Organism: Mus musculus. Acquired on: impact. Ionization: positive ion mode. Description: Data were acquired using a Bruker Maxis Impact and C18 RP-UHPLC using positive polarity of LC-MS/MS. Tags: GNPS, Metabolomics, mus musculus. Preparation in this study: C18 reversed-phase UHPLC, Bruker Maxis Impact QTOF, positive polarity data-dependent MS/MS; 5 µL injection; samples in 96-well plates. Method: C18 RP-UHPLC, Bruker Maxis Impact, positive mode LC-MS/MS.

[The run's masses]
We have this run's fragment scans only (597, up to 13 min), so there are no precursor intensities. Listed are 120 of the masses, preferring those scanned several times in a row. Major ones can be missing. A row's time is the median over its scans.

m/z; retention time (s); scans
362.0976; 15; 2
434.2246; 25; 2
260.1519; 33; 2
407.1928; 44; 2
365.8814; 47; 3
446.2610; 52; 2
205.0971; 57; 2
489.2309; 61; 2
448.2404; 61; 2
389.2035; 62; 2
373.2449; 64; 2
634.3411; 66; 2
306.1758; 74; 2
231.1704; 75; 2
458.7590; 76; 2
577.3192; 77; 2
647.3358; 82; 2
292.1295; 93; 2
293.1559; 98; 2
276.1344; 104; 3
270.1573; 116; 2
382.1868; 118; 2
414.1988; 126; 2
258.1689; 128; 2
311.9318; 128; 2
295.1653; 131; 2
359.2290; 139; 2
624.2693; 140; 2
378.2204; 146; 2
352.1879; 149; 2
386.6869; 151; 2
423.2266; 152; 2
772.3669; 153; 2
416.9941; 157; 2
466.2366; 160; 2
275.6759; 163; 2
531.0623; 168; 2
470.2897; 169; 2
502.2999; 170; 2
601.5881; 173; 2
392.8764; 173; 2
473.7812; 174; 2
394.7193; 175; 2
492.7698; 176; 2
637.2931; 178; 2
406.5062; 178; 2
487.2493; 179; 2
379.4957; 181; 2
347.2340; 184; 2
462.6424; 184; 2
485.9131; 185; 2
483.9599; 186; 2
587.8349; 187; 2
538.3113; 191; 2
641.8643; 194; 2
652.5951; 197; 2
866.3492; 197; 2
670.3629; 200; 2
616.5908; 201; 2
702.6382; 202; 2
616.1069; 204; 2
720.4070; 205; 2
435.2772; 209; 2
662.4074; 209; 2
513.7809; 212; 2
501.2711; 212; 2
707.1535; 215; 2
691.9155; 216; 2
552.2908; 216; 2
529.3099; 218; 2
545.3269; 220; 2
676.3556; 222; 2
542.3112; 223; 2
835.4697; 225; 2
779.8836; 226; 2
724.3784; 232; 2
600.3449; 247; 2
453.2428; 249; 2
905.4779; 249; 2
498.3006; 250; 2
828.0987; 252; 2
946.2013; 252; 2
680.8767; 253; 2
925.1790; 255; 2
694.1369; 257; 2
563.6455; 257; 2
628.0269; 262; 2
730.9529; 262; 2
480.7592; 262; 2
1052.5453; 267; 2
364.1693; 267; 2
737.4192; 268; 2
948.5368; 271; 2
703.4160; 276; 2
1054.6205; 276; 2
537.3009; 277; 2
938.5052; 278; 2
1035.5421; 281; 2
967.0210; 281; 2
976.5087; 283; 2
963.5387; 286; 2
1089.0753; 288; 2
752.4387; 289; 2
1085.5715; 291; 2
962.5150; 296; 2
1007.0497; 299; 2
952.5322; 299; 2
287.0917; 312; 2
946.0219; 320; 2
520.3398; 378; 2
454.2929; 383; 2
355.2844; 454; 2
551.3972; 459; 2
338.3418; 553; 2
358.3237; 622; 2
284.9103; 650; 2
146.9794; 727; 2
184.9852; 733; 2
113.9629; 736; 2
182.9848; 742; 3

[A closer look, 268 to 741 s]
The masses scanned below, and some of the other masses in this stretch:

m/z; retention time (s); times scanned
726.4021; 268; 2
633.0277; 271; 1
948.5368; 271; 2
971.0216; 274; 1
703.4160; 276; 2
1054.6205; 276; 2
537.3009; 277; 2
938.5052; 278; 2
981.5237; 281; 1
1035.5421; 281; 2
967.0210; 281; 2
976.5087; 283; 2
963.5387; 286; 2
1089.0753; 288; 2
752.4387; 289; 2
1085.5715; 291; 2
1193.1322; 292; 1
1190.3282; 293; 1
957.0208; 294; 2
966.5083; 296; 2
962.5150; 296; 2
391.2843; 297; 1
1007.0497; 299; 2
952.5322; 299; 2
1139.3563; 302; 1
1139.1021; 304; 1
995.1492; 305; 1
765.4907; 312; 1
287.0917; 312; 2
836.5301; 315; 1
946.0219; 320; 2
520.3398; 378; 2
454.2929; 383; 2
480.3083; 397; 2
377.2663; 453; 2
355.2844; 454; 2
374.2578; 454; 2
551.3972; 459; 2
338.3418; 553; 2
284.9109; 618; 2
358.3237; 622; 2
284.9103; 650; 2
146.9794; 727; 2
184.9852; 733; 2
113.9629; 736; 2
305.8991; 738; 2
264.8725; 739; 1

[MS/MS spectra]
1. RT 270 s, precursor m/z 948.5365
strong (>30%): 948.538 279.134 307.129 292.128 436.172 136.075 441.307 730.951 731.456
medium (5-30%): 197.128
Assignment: No formula scored well. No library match.

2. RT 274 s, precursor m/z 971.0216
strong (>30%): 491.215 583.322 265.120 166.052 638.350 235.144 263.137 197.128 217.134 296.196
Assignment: No formula scored well. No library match.

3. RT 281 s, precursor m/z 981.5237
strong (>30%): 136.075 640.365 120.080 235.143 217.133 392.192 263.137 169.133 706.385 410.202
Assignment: Fragments with one fitting formula: 169.133 C9H17N2O+. No formula scored well. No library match.

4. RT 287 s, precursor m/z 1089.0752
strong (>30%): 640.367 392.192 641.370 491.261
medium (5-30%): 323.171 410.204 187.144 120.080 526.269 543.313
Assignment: No formula scored well. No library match.

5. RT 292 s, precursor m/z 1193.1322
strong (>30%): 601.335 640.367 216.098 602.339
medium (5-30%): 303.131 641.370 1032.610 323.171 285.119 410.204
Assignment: No formula scored well. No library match.

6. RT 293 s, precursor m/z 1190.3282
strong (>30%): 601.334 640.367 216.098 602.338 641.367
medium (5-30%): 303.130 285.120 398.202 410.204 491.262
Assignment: No formula scored well. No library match.

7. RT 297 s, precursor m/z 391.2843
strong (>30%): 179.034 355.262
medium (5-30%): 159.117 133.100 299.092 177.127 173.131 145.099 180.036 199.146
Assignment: The ion is C24H39O4+.
Structure candidates, most likely first:
- 8% 3beta,6beta-Dihydroxychol-4-en-24-oic Acid, CC(CCC(=O)O)C1CCC2C3CC(O)C4=CC(O)CCC4(C)C3CCC12C as [M+H]+
- 5% 3beta,7beta-Dihydroxychol-5-en-24-oic Acid, CC(CCC(=O)O)C1CCC2C3C(O)C=C4CC(O)CCC4(C)C3CCC12C as [M+H]+
- 5% Muricholic acid, CC(CCC(=O)O)C1CCC2C3C(O)C(O)C4CC(O)CCC4(C)C3CCC12C as [M+H-H2O]+
- 82% other
Peak formulas, by exact mass:
- 133.100 C10H13+
- 159.117 C12H15+
- 173.131 C13H17+
- 177.127 C12H17O+
- 179.034 C9H7O4+
- 355.262 C24H35O2+ loss of 2 H2O

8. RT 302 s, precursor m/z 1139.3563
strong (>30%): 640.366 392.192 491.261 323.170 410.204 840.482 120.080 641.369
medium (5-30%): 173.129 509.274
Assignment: No formula scored well. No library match.

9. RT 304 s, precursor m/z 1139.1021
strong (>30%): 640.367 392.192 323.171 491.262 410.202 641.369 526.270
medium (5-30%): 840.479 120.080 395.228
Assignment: No formula scored well. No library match.

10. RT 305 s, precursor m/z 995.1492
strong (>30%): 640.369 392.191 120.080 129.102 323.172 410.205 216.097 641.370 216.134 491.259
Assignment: No formula scored well. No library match.

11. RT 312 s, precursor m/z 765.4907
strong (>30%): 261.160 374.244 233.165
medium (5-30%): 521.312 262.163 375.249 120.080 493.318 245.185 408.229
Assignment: No formula scored well. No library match.

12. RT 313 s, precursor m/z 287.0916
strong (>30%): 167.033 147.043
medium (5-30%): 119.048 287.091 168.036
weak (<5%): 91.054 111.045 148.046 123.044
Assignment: Level 2: Sakuranetin | C16H14O5 | [M+H]+ | Oc1ccc(C2CC(=O)c3c(O)cc(OC)cc3O2)cc1.
Peak formulas, by exact mass:
- 91.054 C7H7+ benzyl/tropylium
- 111.045 C6H7O2+
- 119.048 C8H7O+
- 123.044 C7H7O2+
- 147.043 C9H7O2+
- 167.033 C8H7O4+
- 287.091 C16H15O5+ (precursor)

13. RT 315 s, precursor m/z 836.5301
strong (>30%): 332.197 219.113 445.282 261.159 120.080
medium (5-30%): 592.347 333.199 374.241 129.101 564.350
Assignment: No formula scored well. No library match.

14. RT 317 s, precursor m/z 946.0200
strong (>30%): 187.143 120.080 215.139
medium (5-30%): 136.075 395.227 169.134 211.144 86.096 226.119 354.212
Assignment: Fragments with one fitting formula: 136.075 C8H10NO+, 86.096 C5H12N+. No formula scored well. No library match.

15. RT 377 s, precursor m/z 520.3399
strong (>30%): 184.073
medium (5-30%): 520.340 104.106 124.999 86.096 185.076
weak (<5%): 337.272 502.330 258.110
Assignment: Fragments are those of a lysophosphatidylcholine. Mass fits LPC 18:2, C26H50NO7P, as [M+H]+.
Peak formulas, by exact mass:
- 86.096 C5H12N+
- 104.106 C5H14NO+
- 124.999 C2H6O4P+
- 184.073 C5H15NO4P+
- 520.340 C26H51NO7P+ (precursor)

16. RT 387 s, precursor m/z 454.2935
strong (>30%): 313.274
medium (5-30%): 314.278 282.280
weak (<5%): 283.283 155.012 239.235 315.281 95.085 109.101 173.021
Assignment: Level 3: LPE 16:0 | C21H44NO7P | [M+H]+. Branching and the place of the chain on the backbone are not determined.
Peak formulas, by exact mass:
- 313.274 C19H37O3+

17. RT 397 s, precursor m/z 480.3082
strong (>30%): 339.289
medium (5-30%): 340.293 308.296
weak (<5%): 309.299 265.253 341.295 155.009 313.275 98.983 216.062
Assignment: Level 3: LPE 18:1 | C23H46NO7P | [M+H]+.
Peak formulas, by exact mass:
- 339.289 C21H39O3+

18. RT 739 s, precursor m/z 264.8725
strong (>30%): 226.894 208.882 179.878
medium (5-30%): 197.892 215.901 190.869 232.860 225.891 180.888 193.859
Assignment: Likely inorganic or metal-containing ion.

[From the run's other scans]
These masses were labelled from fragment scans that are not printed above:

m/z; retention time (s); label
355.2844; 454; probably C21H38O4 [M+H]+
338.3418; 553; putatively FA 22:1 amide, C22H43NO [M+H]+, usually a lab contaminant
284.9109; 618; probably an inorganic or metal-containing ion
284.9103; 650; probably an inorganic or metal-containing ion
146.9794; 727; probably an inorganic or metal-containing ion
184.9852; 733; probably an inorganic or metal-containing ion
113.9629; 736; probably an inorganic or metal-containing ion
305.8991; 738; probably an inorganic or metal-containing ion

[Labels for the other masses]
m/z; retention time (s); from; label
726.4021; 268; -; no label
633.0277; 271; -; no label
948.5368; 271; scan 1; no label
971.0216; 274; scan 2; no label
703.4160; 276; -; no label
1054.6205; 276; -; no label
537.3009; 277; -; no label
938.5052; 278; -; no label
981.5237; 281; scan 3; no label
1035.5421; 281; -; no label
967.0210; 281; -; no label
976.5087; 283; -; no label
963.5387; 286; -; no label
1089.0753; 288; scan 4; no label
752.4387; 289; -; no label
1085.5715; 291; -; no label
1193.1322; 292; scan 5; no label
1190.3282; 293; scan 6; no label
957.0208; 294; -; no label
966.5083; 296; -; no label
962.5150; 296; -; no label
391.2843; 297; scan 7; C24H39O4+
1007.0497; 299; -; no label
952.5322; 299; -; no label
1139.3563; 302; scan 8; no label
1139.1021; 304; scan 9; no label
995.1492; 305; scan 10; no label
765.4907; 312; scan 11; no label
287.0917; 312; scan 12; putatively Sakuranetin, C16H14O5 [M+H]+
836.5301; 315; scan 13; no label
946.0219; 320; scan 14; no label
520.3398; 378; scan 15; LPC 18:2, C26H50NO7P [M+H]+
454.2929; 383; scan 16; LPE 16:0, C21H44NO7P [M+H]+
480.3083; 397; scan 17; LPE 18:1, C23H46NO7P [M+H]+
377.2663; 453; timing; probably [M+Na]+ of the molecule that gives 355.2844 (C21H38O4)
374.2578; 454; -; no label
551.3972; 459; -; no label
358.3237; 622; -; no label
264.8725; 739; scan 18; probably an inorganic or metal-containing ion

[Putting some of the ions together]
- At 454 s, 2 masses probably come from one molecule, C21H38O4: 355.2844 [M+H]+ and 377.2663 [M+Na]+.